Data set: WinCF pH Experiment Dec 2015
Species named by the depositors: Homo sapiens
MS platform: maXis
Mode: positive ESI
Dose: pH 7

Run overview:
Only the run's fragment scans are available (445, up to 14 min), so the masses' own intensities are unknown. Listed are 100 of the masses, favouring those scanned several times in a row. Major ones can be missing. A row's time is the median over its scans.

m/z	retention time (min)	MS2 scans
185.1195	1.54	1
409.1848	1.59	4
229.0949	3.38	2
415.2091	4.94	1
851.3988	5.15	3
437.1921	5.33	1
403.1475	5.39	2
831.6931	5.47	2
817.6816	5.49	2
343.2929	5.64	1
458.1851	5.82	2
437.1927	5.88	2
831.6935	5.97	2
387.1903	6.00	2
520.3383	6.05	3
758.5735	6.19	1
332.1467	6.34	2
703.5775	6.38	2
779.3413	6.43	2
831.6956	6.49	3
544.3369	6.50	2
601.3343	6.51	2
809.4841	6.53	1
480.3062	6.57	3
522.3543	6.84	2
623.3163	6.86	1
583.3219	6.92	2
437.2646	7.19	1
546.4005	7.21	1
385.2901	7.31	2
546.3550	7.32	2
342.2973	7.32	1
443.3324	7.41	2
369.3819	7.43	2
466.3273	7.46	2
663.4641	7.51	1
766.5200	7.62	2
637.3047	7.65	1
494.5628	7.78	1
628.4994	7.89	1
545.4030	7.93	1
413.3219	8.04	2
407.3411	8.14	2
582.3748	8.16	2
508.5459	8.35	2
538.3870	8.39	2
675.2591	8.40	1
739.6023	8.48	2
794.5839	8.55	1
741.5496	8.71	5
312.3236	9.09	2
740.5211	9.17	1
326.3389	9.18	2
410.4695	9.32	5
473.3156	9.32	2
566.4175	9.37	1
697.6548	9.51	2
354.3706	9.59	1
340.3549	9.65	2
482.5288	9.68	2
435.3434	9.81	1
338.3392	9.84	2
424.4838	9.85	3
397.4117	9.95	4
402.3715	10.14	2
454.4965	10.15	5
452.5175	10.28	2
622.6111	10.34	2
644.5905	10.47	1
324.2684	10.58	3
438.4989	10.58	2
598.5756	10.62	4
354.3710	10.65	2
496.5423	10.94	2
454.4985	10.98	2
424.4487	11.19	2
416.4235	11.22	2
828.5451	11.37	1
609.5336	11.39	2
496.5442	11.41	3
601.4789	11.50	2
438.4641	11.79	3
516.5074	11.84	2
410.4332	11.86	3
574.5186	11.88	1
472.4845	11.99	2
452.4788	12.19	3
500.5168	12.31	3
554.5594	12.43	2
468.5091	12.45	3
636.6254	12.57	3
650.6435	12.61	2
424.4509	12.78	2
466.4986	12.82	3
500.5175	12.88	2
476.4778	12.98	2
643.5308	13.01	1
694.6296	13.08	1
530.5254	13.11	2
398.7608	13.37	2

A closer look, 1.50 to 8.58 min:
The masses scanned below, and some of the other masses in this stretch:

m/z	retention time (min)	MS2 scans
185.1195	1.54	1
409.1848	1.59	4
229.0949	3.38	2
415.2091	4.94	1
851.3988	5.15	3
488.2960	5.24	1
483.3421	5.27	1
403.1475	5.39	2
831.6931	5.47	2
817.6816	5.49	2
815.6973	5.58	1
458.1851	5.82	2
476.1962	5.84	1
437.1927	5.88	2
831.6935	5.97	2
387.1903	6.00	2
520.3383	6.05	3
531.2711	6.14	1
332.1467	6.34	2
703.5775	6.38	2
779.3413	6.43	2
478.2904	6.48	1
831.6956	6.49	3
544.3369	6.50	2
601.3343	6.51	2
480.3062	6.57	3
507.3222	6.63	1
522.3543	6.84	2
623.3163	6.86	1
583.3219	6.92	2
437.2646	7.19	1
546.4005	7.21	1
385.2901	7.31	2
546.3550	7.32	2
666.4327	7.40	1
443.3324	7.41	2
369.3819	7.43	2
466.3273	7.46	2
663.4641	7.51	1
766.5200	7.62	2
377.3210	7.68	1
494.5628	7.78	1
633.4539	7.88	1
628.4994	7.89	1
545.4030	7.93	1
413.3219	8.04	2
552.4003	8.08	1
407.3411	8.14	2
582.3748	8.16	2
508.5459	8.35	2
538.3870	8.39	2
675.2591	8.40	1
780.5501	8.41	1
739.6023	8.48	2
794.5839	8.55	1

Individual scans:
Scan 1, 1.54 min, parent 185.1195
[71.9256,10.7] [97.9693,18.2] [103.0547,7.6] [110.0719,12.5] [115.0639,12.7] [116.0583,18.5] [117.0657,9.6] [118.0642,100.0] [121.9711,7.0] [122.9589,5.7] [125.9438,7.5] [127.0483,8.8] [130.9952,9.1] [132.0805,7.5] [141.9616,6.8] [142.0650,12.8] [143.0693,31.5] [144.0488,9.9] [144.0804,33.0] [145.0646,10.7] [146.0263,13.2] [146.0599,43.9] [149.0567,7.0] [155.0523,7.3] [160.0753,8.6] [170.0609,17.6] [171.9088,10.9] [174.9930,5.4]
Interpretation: Fragments with one fitting formula: 144.0804 C10H10N+, 142.0650 C10H8N+, 132.0805 C9H10N+, 118.0642 C8H8N+.

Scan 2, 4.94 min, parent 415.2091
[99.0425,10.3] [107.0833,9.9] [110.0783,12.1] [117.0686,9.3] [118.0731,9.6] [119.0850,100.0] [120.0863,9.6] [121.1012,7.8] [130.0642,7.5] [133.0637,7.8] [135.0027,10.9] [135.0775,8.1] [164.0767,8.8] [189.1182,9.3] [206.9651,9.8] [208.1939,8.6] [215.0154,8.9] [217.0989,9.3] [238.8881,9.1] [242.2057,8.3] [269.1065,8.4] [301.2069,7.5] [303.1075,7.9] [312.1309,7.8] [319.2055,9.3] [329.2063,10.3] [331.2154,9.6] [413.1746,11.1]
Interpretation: The ion is C24H31O6+. Confidence 0.94.
Peak formulas, by exact mass:
117.0686 = C9H9+
119.0850 = C9H11+
121.1012 = C9H13+
133.0637 = C9H9O+
217.0989 = C17H13+
319.2055 = C23H27O+ loss of CH4O5

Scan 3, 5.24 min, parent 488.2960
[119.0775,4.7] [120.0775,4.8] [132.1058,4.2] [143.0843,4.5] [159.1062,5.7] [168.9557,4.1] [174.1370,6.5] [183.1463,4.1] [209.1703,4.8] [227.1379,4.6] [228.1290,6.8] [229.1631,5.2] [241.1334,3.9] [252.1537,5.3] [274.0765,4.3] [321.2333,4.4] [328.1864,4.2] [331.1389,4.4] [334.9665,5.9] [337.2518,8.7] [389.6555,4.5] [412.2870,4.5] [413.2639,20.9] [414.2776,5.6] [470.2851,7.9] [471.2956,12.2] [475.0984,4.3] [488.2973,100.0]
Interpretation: The ion is C26H43NNaO6+. Confidence 0.96. Likely class: Steroids and steroid derivatives.
Ranked candidates for C26H43NO6 [M+Na]+:
glycocholic acid, CC(CCC(=O)NCC(=O)O)C1CCC2C3C(O)CC4CC(O)CCC4(C)C3CC(O)C12C (6%)
CC(CCC(=O)NCC(=O)O)C1CCC2C3CC(O)C4CC(O)CCC4(C)C3CC(O)C12C (4%)
none of these (90%)
Peak formulas, by exact mass:
120.0775 = C6H11NNa+
143.0843 = C11H11+
328.1864 = C18H27NNaO3+ loss of C8H16O3
331.1389 = C16H22NNaO5+•
337.2518 = C24H33O+
413.2639 = C24H38NaO4+ loss of C2H5NO2
414.2776 = C26H38O4+•
470.2851 = C26H41NNaO5+ loss of H2O
471.2956 = C26H42NNaO5+•
488.2973 = C26H43NNaO6+ precursor

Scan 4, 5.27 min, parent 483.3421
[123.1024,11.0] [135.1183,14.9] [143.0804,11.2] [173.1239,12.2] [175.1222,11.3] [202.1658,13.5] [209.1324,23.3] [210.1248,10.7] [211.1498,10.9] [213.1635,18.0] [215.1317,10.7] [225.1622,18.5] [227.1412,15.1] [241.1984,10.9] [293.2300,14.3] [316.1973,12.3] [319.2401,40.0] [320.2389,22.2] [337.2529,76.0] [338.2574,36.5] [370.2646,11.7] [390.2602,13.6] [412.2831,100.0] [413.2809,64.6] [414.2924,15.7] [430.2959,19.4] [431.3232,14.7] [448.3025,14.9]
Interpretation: [M+NH4]+ of C26H43NO6; best candidate, uncertain: glycocholic acid, CC(CCC(=O)NCC(=O)O)C1CCC2C3C(O)CC4CC(O)CCC4(C)C3CC(O)C12C. Confidence 0.65. Likely class: Steroids and steroid derivatives.
Ranked candidates for C26H43NO6 [M+NH4]+:
glycocholic acid, CC(CCC(=O)NCC(=O)O)C1CCC2C3C(O)CC4CC(O)CCC4(C)C3CC(O)C12C (65%)
CC(CCC(=O)NCC(=O)O)C1CCC2C3CC(O)C4CC(O)CCC4(C)C3CC(O)C12C (5%)
CC(CCC(=O)NCC(=O)O)C1CCC2C3CC(O)C4C(O)CCCC4(C)C3CC(O)C12C (3%)
none of these (27%)
Peak formulas, by exact mass:
143.0804 = C6H11N2O2+
175.1222 = C11H15N2+
209.1324 = C16H17+
210.1248 = C12H18O3+•
213.1635 = C16H21+
225.1622 = C17H21+
227.1412 = C16H19O+
293.2300 = C15H33O5+ loss of C11H14N2O
319.2401 = C24H31+
337.2529 = C24H33O+
390.2602 = C23H36NO4+
412.2831 = C26H38NO3+
413.2809 = C25H37N2O3+
430.2959 = C26H40NO4+ loss of 2 H2O + NH3
448.3025 = C26H42NO5+ loss of H2O + NH3

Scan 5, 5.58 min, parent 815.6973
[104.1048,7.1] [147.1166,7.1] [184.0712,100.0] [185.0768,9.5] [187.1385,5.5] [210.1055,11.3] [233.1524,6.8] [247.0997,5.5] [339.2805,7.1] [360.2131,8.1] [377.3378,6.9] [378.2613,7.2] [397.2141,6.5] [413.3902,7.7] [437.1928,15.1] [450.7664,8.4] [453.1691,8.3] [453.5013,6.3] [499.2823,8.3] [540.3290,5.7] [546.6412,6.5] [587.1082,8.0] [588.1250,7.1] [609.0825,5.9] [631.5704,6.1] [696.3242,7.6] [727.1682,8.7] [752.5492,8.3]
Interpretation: Level 3: SM 42:1;O2 | C47H95N2O6P | [M+H]+.
Peak formulas, by exact mass:
147.1166 = C11H15+
233.1524 = C15H21O2+
453.5013 = C31H65O+

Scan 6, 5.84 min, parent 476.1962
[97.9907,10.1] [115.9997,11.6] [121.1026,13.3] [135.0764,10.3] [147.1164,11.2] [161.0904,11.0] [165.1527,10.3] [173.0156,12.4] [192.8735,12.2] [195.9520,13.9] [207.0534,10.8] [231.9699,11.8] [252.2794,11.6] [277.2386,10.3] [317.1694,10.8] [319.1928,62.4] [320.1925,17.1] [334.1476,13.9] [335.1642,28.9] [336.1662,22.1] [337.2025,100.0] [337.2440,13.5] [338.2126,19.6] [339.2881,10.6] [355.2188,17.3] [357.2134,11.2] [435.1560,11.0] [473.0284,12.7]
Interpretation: Fragments with one fitting formula: 161.0904 C6H13N2O3+, 147.1164 C11H15+.

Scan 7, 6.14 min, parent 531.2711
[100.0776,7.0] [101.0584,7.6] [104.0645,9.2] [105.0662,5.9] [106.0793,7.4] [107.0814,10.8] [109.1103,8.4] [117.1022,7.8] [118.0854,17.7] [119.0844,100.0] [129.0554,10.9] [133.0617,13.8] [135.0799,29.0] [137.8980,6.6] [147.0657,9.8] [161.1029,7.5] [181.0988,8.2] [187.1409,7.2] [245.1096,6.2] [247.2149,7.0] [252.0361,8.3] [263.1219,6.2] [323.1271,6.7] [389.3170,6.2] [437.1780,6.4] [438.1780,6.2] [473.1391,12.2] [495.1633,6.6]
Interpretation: Fragments with one fitting formula: 118.0854 C5H12NO2+, 117.1022 C5H13N2O+.

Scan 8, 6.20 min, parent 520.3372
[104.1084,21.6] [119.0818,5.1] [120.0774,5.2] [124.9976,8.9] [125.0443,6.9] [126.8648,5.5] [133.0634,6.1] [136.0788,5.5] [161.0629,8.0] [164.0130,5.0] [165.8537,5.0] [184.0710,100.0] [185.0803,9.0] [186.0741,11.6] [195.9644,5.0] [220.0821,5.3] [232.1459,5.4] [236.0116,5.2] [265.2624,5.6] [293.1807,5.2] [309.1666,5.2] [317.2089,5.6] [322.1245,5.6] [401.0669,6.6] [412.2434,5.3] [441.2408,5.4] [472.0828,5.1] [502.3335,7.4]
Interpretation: The ion is C26H51NO7P+. Confidence 1.00. Likely class: Glycerophospholipids.
Peak formulas, by exact mass:
133.0634 = C9H9O+
185.0803 = C9H13O4+
195.9644 = C3H3NO7P+
412.2434 = C18H39NO7P+ loss of C8H12

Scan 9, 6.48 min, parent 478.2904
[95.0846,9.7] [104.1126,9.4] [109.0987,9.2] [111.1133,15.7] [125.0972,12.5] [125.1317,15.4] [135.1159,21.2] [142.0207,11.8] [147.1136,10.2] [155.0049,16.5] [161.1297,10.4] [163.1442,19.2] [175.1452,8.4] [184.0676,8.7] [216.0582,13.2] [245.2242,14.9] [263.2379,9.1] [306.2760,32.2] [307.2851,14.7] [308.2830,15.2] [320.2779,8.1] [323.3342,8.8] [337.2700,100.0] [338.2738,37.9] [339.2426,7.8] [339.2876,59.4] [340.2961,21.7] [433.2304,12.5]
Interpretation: The ion is C23H45NO7P+. Confidence 0.99.
Peak formulas, by exact mass:
95.0846 = C7H11+
125.1317 = C9H17+
135.1159 = C10H15+
245.2242 = C18H29+
306.2760 = C20H36NO+ loss of C3H9O6P
320.2779 = C17H38NO4+ loss of C6H7O3P
337.2700 = C21H37O3+ loss of C2H8NO4P
339.2876 = C21H39O3+ loss of C2H6NO4P
433.2304 = C21H38O7P+ loss of C2H7N

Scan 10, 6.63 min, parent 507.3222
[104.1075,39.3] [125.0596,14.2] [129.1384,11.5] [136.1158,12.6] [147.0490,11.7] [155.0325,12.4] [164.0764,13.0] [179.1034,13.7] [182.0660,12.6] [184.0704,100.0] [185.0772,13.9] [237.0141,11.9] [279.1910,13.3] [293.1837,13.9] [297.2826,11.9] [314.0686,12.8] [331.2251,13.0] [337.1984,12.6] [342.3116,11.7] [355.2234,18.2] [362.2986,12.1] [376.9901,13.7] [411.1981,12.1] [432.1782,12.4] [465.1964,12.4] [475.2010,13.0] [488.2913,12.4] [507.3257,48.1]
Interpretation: Fragments with one fitting formula: 129.1384 C7H17N2+, 104.1075 C5H14NO+.

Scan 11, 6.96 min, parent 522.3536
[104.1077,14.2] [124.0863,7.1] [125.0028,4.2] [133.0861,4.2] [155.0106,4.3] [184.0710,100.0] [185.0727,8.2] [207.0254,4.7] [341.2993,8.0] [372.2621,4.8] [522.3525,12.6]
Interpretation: Lipid: LPC 18:1 (C26H52NO7P, [M+H]+).
Peak formulas, by exact mass:
104.1077 = C5H14NO+
155.0106 = C3H8O5P+
372.2621 = C20H39NO3P+ loss of C6H14O4
522.3525 = C26H53NO7P+ precursor

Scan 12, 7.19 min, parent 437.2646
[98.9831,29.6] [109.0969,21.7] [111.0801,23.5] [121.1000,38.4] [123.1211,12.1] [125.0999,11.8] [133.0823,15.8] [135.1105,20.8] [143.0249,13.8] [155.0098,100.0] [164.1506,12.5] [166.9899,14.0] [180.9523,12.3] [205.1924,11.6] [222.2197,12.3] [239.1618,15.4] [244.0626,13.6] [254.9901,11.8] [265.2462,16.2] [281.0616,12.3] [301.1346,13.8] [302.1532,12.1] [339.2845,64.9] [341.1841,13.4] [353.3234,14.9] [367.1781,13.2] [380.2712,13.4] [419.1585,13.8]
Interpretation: Likely formula C21H41O7P ([M+H]+, ion C21H42O7P+). Much of the strong signal is not assigned to this ion.

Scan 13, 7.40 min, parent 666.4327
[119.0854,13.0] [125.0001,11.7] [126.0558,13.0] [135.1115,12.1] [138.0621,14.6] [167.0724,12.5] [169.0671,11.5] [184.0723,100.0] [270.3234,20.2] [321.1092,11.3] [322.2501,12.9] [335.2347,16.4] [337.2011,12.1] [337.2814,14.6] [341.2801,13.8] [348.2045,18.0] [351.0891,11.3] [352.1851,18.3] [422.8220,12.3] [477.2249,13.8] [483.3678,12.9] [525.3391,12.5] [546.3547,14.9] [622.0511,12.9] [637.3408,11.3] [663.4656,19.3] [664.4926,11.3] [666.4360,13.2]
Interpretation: Ion formula probably C33H65NO10P+. A better scan would help confirm this. Confidence 0.69.
Peak formulas, by exact mass:
119.0854 = C9H11+
125.0001 = C2H6O4P+
167.0724 = C12H9N+•
337.2011 = C19H29O5+
352.1851 = C15H31NO6P+
483.3678 = C28H51O6+ loss of C5H14NO4P
546.3547 = C28H53NO7P+ loss of C5H12O3
666.4360 = C33H65NO10P+ precursor

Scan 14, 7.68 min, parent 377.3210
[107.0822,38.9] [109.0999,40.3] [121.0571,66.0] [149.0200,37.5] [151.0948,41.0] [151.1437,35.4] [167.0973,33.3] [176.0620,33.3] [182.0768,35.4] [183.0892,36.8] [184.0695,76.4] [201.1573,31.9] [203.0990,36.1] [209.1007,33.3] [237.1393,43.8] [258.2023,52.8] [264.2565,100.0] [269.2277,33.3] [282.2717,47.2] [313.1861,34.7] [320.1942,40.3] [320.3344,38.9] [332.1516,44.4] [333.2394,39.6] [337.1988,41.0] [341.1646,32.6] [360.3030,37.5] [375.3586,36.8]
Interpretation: No confident match or formula.

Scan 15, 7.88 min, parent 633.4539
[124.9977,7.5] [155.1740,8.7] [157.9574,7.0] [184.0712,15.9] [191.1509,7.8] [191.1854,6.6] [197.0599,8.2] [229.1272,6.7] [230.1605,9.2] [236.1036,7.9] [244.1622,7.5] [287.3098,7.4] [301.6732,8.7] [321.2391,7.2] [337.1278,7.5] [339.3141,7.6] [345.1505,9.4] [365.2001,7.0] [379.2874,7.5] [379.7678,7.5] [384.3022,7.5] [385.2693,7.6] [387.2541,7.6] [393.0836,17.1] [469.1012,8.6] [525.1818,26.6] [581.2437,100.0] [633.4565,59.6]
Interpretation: Not annotated.

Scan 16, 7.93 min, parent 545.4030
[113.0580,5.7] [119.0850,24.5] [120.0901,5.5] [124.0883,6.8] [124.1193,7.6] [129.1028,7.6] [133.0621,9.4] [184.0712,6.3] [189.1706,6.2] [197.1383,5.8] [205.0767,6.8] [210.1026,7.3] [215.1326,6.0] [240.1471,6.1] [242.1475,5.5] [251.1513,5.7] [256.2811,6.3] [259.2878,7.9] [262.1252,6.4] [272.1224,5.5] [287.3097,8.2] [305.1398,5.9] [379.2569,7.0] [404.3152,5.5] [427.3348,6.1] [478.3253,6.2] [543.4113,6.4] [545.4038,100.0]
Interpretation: Fragments with one fitting formula: 129.1028 C6H13N2O+, 119.0850 C9H11+.

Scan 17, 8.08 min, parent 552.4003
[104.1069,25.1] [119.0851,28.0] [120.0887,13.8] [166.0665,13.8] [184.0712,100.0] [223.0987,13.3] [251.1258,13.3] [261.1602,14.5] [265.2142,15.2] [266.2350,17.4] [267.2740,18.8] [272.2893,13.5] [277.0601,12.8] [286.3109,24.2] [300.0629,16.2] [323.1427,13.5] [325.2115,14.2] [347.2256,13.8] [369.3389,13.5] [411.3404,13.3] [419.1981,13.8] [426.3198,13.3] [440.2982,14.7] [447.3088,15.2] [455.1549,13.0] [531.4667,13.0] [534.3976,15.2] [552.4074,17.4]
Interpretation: LPC 20:0, C28H58NO7P, [M+H]+; lysophosphatidylcholine by its class-specific fragments. Branching and the place of the chain on the backbone are not determined.
Peak formulas, by exact mass:
104.1069 = C5H14NO+
119.0851 = C9H11+
251.1258 = C14H19O4+
261.1602 = C13H26O3P+
265.2142 = C17H29O2+
286.3109 = C18H40NO+
325.2115 = C15H34O5P+
369.3389 = C26H43N+•

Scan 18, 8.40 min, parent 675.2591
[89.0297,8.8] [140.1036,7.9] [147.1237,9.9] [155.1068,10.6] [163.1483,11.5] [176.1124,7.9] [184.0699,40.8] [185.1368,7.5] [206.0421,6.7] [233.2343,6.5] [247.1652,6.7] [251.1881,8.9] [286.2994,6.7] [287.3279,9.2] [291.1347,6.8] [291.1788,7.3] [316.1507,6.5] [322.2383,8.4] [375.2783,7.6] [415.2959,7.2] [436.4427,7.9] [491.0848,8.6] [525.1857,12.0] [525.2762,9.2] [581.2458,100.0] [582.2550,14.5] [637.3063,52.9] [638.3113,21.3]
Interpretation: Fragments with one fitting formula: 163.1483 C12H19+, 155.1068 C9H15O2+, 147.1237 C5H15N4O+.

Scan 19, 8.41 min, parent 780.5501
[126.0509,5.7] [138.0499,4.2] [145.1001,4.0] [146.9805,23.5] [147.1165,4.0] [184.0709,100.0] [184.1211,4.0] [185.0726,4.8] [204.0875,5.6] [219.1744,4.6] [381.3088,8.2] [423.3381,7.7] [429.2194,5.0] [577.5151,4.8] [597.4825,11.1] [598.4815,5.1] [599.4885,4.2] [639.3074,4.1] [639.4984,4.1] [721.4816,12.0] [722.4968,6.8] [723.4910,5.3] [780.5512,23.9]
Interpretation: The ion is C44H79NO8P+.

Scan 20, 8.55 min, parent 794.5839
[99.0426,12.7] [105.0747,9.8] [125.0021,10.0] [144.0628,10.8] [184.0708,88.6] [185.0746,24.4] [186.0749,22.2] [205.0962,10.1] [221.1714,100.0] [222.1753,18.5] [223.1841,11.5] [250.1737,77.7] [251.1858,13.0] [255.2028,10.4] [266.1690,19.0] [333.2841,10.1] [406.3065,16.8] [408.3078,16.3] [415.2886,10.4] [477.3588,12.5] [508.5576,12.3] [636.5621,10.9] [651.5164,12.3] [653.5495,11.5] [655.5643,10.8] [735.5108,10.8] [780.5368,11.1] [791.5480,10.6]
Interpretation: Ion formula probably C42H85NO10P+.

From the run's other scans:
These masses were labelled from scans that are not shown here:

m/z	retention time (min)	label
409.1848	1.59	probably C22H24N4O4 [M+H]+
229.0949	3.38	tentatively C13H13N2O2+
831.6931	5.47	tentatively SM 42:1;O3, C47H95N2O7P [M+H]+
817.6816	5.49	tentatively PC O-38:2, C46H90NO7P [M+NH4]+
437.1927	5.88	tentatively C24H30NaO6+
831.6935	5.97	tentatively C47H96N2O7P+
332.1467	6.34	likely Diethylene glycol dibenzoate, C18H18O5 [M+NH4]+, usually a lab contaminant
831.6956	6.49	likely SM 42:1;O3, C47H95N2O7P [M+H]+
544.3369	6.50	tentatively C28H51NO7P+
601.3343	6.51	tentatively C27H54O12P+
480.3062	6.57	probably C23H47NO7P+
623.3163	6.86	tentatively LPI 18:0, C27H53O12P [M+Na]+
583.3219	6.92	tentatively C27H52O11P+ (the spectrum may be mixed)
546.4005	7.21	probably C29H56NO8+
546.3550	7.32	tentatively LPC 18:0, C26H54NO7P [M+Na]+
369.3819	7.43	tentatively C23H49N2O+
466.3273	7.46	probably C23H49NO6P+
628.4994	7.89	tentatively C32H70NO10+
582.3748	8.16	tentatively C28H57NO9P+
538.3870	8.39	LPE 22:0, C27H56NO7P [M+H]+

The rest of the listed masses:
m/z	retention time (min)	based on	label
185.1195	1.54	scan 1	unassigned
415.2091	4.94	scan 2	C24H31O6+
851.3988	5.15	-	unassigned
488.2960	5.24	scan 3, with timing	probably [M+Na]+ of the molecule that gives 483.3421 (tentatively glycocholic acid)
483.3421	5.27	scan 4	tentatively glycocholic acid, C26H43NO6 [M+NH4]+
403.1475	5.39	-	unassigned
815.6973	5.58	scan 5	SM 42:1;O2, C47H95N2O6P [M+H]+
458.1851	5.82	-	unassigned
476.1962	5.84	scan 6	unassigned
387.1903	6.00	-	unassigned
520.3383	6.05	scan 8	C26H51NO7P+
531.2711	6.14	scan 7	unassigned
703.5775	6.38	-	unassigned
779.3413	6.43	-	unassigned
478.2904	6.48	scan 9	C23H45NO7P+
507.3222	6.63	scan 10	unassigned
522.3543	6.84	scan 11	LPC 18:1, C26H52NO7P [M+H]+
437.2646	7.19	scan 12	probably C21H41O7P [M+H]+ (the spectrum may be mixed)
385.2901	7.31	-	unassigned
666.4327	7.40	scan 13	tentatively C33H65NO10P+
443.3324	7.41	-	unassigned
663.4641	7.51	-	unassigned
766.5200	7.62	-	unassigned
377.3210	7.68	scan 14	unassigned
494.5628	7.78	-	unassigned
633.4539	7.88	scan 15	unassigned
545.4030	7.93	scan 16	unassigned
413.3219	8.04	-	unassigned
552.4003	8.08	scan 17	LPC 20:0, C28H58NO7P [M+H]+
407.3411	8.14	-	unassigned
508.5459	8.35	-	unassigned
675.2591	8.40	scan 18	unassigned
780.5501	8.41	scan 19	probably C44H79NO8P+
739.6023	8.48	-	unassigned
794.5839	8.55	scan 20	tentatively C42H85NO10P+

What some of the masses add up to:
- At 5.27 min, 2 masses probably come from one molecule, tentatively glycocholic acid (C26H43NO6): 483.3421 [M+NH4]+ and 488.2960 [M+Na]+.